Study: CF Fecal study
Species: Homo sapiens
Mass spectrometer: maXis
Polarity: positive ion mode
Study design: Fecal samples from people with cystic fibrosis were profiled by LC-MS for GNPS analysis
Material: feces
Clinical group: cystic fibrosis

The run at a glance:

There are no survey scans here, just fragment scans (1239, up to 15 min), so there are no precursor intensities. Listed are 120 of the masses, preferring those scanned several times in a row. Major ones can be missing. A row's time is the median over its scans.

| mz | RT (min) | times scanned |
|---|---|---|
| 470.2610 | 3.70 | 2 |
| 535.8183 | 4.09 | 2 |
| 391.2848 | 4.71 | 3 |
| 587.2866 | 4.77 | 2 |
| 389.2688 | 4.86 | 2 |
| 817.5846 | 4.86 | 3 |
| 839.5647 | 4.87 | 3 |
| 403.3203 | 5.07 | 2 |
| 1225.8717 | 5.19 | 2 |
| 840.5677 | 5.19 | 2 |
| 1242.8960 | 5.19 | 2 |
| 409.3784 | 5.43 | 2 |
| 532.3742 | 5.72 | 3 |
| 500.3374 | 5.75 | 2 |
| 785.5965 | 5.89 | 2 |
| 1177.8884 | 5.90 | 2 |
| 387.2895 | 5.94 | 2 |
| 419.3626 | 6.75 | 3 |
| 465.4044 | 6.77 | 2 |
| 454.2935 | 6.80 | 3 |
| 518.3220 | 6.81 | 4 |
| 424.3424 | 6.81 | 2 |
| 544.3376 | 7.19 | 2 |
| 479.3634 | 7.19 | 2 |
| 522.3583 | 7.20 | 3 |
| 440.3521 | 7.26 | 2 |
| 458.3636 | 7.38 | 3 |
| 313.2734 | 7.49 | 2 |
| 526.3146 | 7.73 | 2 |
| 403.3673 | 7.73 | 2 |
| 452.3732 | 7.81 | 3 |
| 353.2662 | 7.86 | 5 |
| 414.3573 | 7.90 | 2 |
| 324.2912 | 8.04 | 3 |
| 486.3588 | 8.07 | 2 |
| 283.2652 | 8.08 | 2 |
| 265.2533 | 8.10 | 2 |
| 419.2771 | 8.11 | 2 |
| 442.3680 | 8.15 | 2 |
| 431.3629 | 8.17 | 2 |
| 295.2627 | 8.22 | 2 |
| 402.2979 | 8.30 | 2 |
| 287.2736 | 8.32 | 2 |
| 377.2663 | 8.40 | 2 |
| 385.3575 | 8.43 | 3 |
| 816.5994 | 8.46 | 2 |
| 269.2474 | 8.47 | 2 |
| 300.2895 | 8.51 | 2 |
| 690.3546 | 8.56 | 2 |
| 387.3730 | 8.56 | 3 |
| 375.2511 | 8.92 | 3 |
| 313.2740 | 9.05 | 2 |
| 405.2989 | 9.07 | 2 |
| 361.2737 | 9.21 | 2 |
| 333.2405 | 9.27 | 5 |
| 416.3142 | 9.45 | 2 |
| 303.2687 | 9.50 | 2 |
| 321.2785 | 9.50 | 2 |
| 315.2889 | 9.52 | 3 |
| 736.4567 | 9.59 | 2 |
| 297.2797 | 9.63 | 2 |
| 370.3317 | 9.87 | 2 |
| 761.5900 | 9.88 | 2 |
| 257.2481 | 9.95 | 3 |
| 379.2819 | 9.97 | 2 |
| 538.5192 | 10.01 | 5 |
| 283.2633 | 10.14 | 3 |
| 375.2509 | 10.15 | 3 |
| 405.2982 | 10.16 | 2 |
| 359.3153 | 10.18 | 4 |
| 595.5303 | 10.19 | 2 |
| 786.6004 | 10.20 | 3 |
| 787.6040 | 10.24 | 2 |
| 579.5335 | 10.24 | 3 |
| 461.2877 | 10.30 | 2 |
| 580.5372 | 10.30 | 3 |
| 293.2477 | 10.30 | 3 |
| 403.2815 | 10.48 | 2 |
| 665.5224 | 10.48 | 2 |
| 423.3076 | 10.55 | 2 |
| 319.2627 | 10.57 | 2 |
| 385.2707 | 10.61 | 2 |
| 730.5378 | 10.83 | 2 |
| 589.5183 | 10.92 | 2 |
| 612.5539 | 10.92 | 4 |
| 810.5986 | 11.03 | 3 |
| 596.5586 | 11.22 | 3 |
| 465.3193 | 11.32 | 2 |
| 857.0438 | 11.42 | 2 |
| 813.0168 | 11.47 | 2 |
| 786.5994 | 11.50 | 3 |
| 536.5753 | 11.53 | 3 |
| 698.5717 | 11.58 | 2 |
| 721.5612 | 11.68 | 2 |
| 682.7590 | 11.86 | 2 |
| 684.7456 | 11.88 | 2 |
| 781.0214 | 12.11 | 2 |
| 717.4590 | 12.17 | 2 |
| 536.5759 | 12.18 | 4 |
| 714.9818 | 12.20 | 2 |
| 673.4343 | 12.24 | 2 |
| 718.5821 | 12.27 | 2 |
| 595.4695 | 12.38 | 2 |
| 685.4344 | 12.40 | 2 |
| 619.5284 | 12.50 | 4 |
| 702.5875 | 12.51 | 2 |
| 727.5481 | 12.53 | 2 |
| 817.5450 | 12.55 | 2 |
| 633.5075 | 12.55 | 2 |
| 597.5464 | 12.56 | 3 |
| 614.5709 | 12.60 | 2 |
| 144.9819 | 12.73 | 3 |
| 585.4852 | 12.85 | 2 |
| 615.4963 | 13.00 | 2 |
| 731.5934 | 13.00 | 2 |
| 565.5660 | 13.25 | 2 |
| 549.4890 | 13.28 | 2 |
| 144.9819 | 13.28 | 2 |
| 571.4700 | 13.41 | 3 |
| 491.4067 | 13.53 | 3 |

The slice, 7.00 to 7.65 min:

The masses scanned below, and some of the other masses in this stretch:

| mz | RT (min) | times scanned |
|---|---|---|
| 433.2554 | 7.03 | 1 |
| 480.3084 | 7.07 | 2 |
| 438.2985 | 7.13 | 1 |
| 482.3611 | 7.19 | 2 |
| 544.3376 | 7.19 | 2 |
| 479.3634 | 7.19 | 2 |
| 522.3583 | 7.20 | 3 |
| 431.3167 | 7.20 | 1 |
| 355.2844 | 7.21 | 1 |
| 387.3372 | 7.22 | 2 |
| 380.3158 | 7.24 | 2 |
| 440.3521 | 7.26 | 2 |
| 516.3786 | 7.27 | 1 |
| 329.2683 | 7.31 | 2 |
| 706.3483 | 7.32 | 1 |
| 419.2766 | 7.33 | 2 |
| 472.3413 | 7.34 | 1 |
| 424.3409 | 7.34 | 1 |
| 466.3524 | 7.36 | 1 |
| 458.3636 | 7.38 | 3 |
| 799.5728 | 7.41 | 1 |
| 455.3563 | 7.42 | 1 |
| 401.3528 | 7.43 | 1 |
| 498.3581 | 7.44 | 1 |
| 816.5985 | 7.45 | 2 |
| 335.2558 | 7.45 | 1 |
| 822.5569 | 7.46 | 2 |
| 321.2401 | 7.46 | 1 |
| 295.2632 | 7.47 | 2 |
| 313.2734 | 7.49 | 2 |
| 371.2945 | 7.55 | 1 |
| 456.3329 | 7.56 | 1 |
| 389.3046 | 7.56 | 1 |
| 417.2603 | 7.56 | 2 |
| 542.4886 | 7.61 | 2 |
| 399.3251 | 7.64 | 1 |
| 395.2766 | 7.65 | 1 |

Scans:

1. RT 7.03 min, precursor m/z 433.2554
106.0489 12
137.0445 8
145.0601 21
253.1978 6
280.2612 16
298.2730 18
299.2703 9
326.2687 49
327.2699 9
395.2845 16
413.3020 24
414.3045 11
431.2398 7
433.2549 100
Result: Low-mass fragments fit 145.0601 C5H9N2O3+, 106.0489 C3H8NO3+.

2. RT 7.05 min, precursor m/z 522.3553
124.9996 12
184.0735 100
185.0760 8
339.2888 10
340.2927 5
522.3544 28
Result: Ion formula C26H53NO7P+; adduct and structure open. Likely class: Glycerophospholipids.
Fragment ions: 522.3544: C26H53NO7P+ (precursor); 339.2888: C21H39O3+; 184.0735: C5H15NO4P+; 124.9996: C2H6O4P+

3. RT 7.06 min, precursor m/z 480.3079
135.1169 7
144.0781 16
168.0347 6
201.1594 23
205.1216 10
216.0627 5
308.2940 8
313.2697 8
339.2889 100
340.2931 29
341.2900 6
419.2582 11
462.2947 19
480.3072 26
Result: Fragments are those of a lysophosphatidylethanolamine. Mass fits LPE 18:1, C23H46NO7P, as [M+H]+.
Fragment ions: 480.3072: C23H47NO7P+ (precursor); 462.2947: C23H45NO6P+ loss of H2O; 339.2889: C21H39O3+; 308.2940: C20H38NO+; 216.0627: C5H15NO6P+; 205.1216: C13H17O2+; 135.1169: C10H15+

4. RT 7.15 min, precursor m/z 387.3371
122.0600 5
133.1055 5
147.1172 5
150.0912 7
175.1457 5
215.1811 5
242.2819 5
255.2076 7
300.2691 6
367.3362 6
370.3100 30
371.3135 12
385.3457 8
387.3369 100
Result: Ion formula C25H43N2O+; adduct and structure open.
Fragment ions: 387.3369: C25H43N2O+ (precursor); 370.3100: C25H40NO+ loss of NH3; 300.2691: C21H34N+ loss of C4H9NO; 150.0912: C9H12NO+; 147.1172: C11H15+; 122.0600: C7H8NO+

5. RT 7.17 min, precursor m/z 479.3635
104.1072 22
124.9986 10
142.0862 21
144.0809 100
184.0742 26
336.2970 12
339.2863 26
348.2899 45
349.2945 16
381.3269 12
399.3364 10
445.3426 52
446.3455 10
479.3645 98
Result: Low-mass fragments fit 144.0809 C10H10N+, 104.1072 C5H14NO+. Possible markers: 104.1072 (choline).

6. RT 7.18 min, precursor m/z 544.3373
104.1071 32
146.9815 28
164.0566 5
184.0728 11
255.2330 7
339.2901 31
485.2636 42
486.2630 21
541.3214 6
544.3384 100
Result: C26H52NNaO7P+; most likely C26H52NO7P as [M+Na]+. No structure assigned. Likely class: Glycerophospholipids.
Fragment ions: 544.3384: C26H52NNaO7P+ (precursor); 485.2636: C23H43NaO7P+ loss of C3H9N; 339.2901: C21H39O3+; 255.2330: C16H31O2+; 146.9815: C2H5NaO4P+; 104.1071: C5H14NO+

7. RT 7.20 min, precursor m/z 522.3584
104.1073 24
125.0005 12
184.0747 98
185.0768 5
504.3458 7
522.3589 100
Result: Appears at about the same time as scan 6, and the two masses fit one molecule, C26H52NO7P, as [M+Na]+ there and [M+H]+ here. Fragments are those of a lysophosphatidylcholine. Mass fits LPC 18:1, C26H52NO7P, as [M+H]+.
Fragment ions: 522.3589: C26H53NO7P+ (precursor); 504.3458: C26H51NO6P+ loss of H2O; 184.0747: C12H10NO+; 125.0005: C2H6O4P+; 104.1073: C5H14NO+

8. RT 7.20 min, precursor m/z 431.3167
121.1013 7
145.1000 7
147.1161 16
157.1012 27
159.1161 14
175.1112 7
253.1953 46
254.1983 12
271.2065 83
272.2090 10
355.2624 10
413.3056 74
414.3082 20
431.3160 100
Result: Ion formula C27H43O4+; adduct and structure open.
Fragment ions: 431.3160: C27H43O4+ (precursor); 413.3056: C27H41O3+ loss of H2O; 355.2624: C24H35O2+ loss of C3H8O2; 271.2065: C19H27O+; 253.1953: C19H25+; 175.1112: C12H15O+; 159.1161: C12H15+; 157.1012: C12H13+; 147.1161: C11H15+; 145.1000: C11H13+; 121.1013: C9H13+

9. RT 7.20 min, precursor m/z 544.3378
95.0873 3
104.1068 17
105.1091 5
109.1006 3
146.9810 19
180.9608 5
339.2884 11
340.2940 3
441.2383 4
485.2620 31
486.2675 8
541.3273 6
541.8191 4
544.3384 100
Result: Elutes with scan 7, and together they fit one molecule, C26H52NO7P, as [M+H]+ there and [M+Na]+ here. That would make the ion C26H52NNaO7P+.
Fragment ions: 544.3384: C26H52NNaO7P+ (precursor); 485.2620: C23H43NaO7P+ loss of C3H9N; 441.2383: C21H39NaO6P+; 146.9810: C2H5NaO4P+; 109.1006: C8H13+; 104.1068: C5H14NO+

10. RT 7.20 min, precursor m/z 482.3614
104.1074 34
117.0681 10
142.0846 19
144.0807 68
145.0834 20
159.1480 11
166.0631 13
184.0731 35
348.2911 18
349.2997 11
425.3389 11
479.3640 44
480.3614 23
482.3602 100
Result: C24H53NO6P+; most likely C24H52NO6P as [M+H]+. No structure assigned. Likely class: Glycerophospholipids. A better scan would help confirm this.
Fragment ions: 482.3602: C24H53NO6P+ (precursor); 425.3389: C22H50O5P+ loss of C2H3NO; 348.2911: C22H38NO2+; 184.0731: C5H15NO4P+; 166.0631: C5H13NO3P+; 144.0807: C10H10N+; 104.1074: C5H14NO+

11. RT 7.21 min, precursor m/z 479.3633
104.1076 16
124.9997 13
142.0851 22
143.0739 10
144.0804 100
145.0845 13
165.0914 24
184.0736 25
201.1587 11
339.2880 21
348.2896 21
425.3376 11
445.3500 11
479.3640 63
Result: Low-mass fragments fit 144.0804 C10H10N+, 104.1076 C5H14NO+. Possible markers: 104.1076 (choline).

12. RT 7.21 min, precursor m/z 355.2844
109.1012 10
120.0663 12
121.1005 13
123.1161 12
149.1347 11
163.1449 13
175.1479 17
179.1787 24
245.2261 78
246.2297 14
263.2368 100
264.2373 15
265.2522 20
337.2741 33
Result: Ion formula C21H39O4+; adduct and structure open. Likely class: Fatty Acyls.
Fragment ions: 337.2741: C21H37O3+ loss of H2O; 265.2522: C18H33O+ loss of C3H6O3; 263.2368: C18H31O+ loss of C3H8O3; 245.2261: C18H29+; 179.1787: C13H23+; 175.1479: C13H19+; 123.1161: C9H15+; 121.1005: C9H13+; 109.1012: C8H13+

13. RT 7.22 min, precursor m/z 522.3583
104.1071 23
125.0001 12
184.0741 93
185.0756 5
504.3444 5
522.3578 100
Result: Appears at about the same time as scan 6, and together they fit one molecule, C26H52NO7P, as [M+Na]+ there and [M+H]+ here. [M+H]+ of LPC 18:1, C26H52NO7P (rule-based lipid annotation). The chain is known only by its carbons and double bonds.
Fragment ions: 522.3578: C26H53NO7P+ (precursor); 504.3444: C26H51NO6P+ loss of H2O; 184.0741: C5H15NO4P+; 125.0001: C2H6O4P+; 104.1071: C5H14NO+

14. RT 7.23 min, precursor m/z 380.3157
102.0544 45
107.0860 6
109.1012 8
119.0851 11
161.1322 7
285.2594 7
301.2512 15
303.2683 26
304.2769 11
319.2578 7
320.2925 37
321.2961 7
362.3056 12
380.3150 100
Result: Ion formula C23H42NO3+; adduct and structure open.
Fragment ions: 380.3150: C23H42NO3+ (precursor); 362.3056: C23H40NO2+ loss of H2O; 320.2925: C21H38NO+ loss of C2H4O2; 304.2769: C21H36O+•; 303.2683: C21H35O+ loss of C2H7NO2; 301.2512: C21H33O+; 161.1322: C12H17+; 119.0851: C9H11+; 109.1012: C8H13+; 107.0860: C8H11+; 102.0544: C4H8NO2+

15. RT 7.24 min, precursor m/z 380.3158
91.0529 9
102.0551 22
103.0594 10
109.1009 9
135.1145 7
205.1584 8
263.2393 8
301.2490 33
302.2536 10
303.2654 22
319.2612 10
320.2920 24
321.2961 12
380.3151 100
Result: Tentative composition C23H42NO3+.

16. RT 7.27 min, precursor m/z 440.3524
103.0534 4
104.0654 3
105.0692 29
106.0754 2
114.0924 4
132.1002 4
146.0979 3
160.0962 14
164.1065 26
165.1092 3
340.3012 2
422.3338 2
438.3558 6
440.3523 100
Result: Low-mass fragments fit 105.0692 C8H9+, 103.0534 C8H7+.

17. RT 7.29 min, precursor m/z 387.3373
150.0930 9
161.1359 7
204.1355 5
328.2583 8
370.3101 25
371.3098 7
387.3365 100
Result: Ion formula C25H43N2O+; adduct and structure open.

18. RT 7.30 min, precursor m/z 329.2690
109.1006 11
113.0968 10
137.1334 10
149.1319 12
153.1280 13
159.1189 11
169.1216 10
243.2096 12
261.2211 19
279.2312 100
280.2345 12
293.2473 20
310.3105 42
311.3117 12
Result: Tentative composition C19H37O4+.
Fragment ions: 293.2473: C19H33O2+ loss of 2 H2O; 279.2312: C18H31O2+; 261.2211: C18H29O+; 243.2096: C18H27+; 169.1216: C10H17O2+; 153.1280: C10H17O+; 149.1319: C11H17+; 113.0968: C7H13O+; 109.1006: C8H13+
Possible structures for C19H36O4 [M+H]+ (probability): methyl 8-[5-(1-hydroxyhexyl)oxolan-2-yl]octanoate, CCCCCC(O)C1CCC(CCCCCCCC(=O)OC)O1 (5%); 18-methoxy-18-oxooctadecanoic acid, COC(=O)CCCCCCCCCCCCCCCCC(=O)O (4%); methyl 7-[3-(1-hydroxynonyl)oxiran-2-yl]heptanoate, CCCCCCCCC(O)C1OC1CCCCCCC(=O)OC (4%); methyl 8-[3-(2-hydroxyoctyl)oxiran-2-yl]octanoate, CCCCCCC(O)CC1OC1CCCCCCCC(=O)OC (3%); none of these (84%)

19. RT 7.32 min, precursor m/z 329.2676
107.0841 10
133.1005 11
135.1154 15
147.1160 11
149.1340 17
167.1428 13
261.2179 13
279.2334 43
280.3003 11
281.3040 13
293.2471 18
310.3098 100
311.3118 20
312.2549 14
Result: Tentative composition C19H37O4+. A better scan would help confirm this. Some main peaks are unassigned, so the spectrum may be mixed.

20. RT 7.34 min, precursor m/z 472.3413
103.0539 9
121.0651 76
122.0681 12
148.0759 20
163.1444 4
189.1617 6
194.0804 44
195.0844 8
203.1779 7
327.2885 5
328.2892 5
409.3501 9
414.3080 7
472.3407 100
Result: Tentative composition C29H46NO4+.
Fragment ions: 472.3407: C29H46NO4+ (precursor); 327.2885: C20H39O3+; 203.1779: C15H23+; 194.0804: C10H12NO3+; 148.0759: C9H10NO+; 121.0651: C8H9O+; 103.0539: C8H7+

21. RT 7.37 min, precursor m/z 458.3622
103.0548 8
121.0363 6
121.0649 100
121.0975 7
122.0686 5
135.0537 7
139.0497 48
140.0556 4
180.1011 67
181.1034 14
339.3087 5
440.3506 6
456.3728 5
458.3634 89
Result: Low-mass fragments fit 139.0497 C6H7N2O2+, 121.0649 C8H9O+, 103.0548 C8H7+.

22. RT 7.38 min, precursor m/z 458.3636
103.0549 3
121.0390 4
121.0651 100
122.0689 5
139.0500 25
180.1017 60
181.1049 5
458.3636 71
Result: Low-mass fragments fit 139.0500 C6H7N2O2+, 121.0651 C8H9O+.

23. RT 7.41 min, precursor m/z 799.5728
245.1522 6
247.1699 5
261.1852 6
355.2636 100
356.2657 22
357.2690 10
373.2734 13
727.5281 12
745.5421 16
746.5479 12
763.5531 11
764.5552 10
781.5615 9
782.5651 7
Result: Tentatively CC(CCC(=O)OC1CCC2(C)C(C1)CC(O)C1C2CC(O)C2(C)C(C(C)CCC(=O)O)CCC12)C1CCC2C3C(O)CC4CC(O)CCC4(C)C3CC(O)C12C or a related isomer (C48H78O9, [M+H]+).
Fragment ions: 781.5615: C48H77O8+ loss of H2O; 764.5552: C48H76O7+•; 763.5531: C48H75O7+ loss of 2 H2O; 746.5479: C48H74O6+•; 745.5421: C48H73O6+ loss of 3 H2O; 727.5281: C48H71O5+; 373.2734: C24H37O3+; 355.2636: C24H35O2+; 261.1852: C17H25O2+; 247.1699: C16H23O2+; 245.1522: C16H21O2+
Possible structures for C48H78O9 [M+H]+ (probability): CC(CCC(=O)OC1CCC2(C)C(C1)CC(O)C1C2CC(O)C2(C)C(C(C)CCC(=O)O)CCC12)C1CCC2C3C(O)CC4CC(O)CCC4(C)C3CC(O)C12C (30%); CC(CCC(=O)OC(=O)CCC(C)C1CCC2C3C(O)CC4CC(O)CCC4(C)C3CC(O)C12C)C1CCC2C3C(O)CC4CC(O)CCC4(C)C3CC(O)C12C (7%); none of these (63%)

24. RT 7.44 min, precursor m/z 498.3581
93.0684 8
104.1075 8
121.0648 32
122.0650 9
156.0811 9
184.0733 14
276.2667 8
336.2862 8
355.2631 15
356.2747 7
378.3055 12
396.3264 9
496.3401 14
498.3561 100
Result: Low-mass fragments fit 156.0811 C11H10N+, 121.0648 C8H9O+, 104.1075 C5H14NO+. Possible markers: 104.1075 (choline).

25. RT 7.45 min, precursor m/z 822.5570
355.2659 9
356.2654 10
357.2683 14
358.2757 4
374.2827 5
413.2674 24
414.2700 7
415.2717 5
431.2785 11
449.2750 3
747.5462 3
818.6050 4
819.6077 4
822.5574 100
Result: Tentative composition C48H78NaO9+. What was isolated is the M+1 isotope of that ion.

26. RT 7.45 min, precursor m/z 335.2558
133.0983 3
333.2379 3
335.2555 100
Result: C19H36NaO3+; most likely C19H36O3 as [M+Na]+. No structure assigned. This ion alone may not settle the call.

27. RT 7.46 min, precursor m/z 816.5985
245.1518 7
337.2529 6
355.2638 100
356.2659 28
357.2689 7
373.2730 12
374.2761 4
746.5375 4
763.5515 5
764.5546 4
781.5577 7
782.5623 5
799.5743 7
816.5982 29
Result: Comes out with scan 23, and the two masses fit one molecule, C48H78O9, as [M+H]+ there and [M+NH4]+ here. That would make the ion C48H82NO9+.
Fragment ions: 816.5982: C48H82NO9+ (precursor); 799.5743: C48H79O9+ loss of NH3; 781.5577: C48H77O8+ loss of H2O + NH3; 763.5515: C48H75O7+ loss of 2 H2O + NH3; 746.5375: C47H72NO6+; 373.2730: C24H37O3+; 355.2638: C24H35O2+; 337.2529: C24H33O+; 245.1518: C16H21O2+
Possible structures for C48H78O9 [M+NH4]+ (probability): CC(CCC(=O)OC1CCC2(C)C(C1)CC(O)C1C2CC(O)C2(C)C(C(C)CCC(=O)O)CCC12)C1CCC2C3C(O)CC4CC(O)CCC4(C)C3CC(O)C12C (27%); CC(CCC(=O)OC(=O)CCC(C)C1CCC2C3C(O)CC4CC(O)CCC4(C)C3CC(O)C12C)C1CCC2C3C(O)CC4CC(O)CCC4(C)C3CC(O)C12C (9%); CC(CCC(=O)O)C1CCC2C3C(O)CC4CCCC(C5CC(O)CC6CC(O)C7C8CCC(C(C)CCC(=O)O)C8(C)C(O)CC7C65C)C4(C)C3CC(O)C12C (6%); none of these (58%)

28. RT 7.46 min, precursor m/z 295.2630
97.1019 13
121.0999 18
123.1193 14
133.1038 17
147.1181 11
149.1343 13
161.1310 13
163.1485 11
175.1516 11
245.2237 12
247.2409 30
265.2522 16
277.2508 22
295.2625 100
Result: Ion formula C19H35O2+; adduct and structure open.

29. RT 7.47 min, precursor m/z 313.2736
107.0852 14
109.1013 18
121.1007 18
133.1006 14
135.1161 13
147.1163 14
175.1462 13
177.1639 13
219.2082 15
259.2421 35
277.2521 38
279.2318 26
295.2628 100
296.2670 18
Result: Appears at about the same time as scan 26, and the two masses fit one molecule, C19H36O3, as [M+Na]+ there and [M+H]+ here. So this ion is probably C19H37O3+.
Fragment ions: 295.2628: C19H35O2+ loss of H2O; 279.2318: C18H31O2+; 277.2521: C19H33O+ loss of 2 H2O; 259.2421: C19H31+ loss of 3 H2O; 147.1163: C11H15+; 135.1161: C10H15+; 133.1006: C10H13+; 121.1007: C9H13+; 109.1013: C8H13+; 107.0852: C8H11+

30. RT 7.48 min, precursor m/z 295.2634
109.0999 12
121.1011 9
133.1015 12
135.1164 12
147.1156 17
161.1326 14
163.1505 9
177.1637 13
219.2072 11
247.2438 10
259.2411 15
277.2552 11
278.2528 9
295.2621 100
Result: Ion formula C19H35O2+; adduct and structure open.
Fragment ions: 295.2621: C19H35O2+ (precursor); 259.2411: C19H31+ loss of 2 H2O; 177.1637: C13H21+; 161.1326: C12H17+; 147.1156: C11H15+; 135.1164: C10H15+; 133.1015: C10H13+; 121.1011: C9H13+
Possible structures for C19H34O2 [M+H]+ (probability): C=CC(C)(O)CC1C(C)(O)CCC2C(C)(C)CCCC21C (13%); CC(C)(O)CCCC1(C2CCC3C(O)CCCC32C)CC1 (5%); none of these (82%)

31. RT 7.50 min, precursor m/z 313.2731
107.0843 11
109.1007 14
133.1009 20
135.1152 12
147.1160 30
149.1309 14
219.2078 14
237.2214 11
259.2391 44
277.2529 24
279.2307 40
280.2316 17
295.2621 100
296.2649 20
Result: Appears at about the same time as scan 26, and the two masses fit one molecule, C19H36O3, as [M+Na]+ there and [M+H]+ here. So this ion is probably C19H37O3+.
Fragment ions: 295.2621: C19H35O2+ loss of H2O; 279.2307: C18H31O2+; 277.2529: C19H33O+ loss of 2 H2O; 237.2214: C16H29O+ loss of C3H8O2; 147.1160: C11H15+; 133.1009: C10H13+; 109.1007: C8H13+

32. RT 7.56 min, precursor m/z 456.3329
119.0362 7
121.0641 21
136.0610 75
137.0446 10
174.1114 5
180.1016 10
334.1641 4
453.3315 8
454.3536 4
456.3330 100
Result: Tentative formulas, best first: C25H46NO6+, score 0.64. Under C25H46NO6+: peaks explained: 180.1016 C10H14NO2+, 174.1114 C8H16NO3+, 137.0446 C4H9O5+, 136.0610 C4H10NO4+, 121.0641 C8H9O+.

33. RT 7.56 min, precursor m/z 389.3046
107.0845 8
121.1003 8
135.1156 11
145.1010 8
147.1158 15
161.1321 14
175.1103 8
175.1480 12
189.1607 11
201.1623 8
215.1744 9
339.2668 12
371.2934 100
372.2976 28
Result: Ion formula C25H41O3+; adduct and structure open. Likely class: Steroids and steroid derivatives.
Fragment ions: 371.2934: C25H39O2+ loss of H2O; 339.2668: C24H35O+; 201.1623: C15H21+; 175.1480: C13H19+; 161.1321: C12H17+; 147.1158: C11H15+; 145.1010: C11H13+; 135.1156: C10H15+; 121.1003: C9H13+; 107.0845: C8H11+

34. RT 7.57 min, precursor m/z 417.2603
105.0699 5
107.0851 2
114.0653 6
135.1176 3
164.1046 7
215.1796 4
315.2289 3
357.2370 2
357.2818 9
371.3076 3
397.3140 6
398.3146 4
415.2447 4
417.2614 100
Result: Losses from the precursor: C2H4O2 to 357.2370. Low-mass fragments fit 135.1176 C10H15+, 114.0653 C4H8N3O+, 107.0851 C8H11+, 105.0699 C8H9+.

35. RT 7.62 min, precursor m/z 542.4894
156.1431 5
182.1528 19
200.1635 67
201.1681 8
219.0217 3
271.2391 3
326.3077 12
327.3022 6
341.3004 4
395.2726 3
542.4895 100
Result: Tentative composition C31H64N3O4+.
Fragment ions: 542.4895: C31H64N3O4+ (precursor); 327.3022: C19H39N2O2+; 271.2391: C15H31N2O2+; 200.1635: C11H22NO2+; 182.1528: C11H20NO+

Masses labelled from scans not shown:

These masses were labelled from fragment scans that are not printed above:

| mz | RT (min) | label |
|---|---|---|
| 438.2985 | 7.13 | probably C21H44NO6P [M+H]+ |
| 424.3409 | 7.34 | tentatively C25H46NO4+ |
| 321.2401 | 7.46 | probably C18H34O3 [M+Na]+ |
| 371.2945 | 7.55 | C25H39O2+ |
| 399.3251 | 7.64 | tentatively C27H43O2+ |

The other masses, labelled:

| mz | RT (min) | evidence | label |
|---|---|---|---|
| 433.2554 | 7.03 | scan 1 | not assigned |
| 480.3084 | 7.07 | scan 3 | LPE 18:1, C23H46NO7P [M+H]+ |
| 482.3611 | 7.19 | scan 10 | probably C24H52NO6P [M+H]+ |
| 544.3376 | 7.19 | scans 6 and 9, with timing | probably [M+Na]+ of the molecule that gives 522.3583 (LPC 18:1) |
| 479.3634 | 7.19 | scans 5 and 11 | not assigned |
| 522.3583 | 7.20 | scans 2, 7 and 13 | LPC 18:1, C26H52NO7P [M+H]+ |
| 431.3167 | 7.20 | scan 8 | C27H43O4+ |
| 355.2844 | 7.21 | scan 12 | C21H39O4+ |
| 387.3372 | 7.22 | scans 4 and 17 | C25H43N2O+ |
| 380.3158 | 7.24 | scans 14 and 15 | C23H42NO3+ |
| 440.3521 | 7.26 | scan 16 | not assigned |
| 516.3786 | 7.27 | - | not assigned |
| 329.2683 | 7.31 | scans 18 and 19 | tentatively C19H37O4+ |
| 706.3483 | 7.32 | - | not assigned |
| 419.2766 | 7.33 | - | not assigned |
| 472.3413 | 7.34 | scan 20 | tentatively C29H46NO4+ |
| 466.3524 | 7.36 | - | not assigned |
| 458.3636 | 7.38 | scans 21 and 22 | not assigned |
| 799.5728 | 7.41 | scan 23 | tentatively CC(CCC(=O)OC1CCC2(C)C(C1)CC(O)C1C2CC(O)C2(C)C(C(C)CCC(=O)O)CCC12)C1CCC2C3C(O)CC4CC(O)CCC4(C)C3CC(O)C12C or an isomer, C48H78O9 [M+H]+ |
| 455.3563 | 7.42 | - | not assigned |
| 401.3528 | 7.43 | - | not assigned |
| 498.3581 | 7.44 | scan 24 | not assigned |
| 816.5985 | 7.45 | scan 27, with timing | probably [M+NH4]+ of the molecule that gives 799.5728 (C48H78O9) |
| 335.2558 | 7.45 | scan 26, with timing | probably [M+Na]+ of the molecule that gives 313.2734 (C19H36O3) |
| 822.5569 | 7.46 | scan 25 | perhaps an isotope peak of C48H78NaO9+ |
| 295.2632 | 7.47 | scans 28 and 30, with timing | probably [M+H-H2O]+ of the molecule that gives 313.2734 (C19H36O3) |
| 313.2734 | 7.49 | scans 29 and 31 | probably C19H36O3 [M+H]+ |
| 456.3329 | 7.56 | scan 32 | not assigned |
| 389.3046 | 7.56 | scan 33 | C25H41O3+ |
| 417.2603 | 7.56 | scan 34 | not assigned |
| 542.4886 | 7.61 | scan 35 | tentatively C31H64N3O4+ |
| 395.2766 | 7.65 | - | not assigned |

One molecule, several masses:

- At 7.20 min, 2 masses probably come from one molecule, LPC 18:1 (C26H52NO7P): 522.3583 [M+H]+ and 544.3376 [M+Na]+.
- At 7.41 min, 2 masses probably come from one molecule, tentatively CC(CCC(=O)OC1CCC2(C)C(C1)CC(O)C1C2CC(O)C2(C)C(C(C)CCC(=O)O)CCC12)C1CCC2C3C(O)CC4CC(O)CCC4(C)C3CC(O)C12C or an isomer (C48H78O9): 799.5728 [M+H]+ and 816.5985 [M+NH4]+.
- At 7.49 min, 3 masses probably come from one molecule, C19H36O3: 313.2734 [M+H]+, 335.2558 [M+Na]+ and 295.2632 [M+H-H2O]+.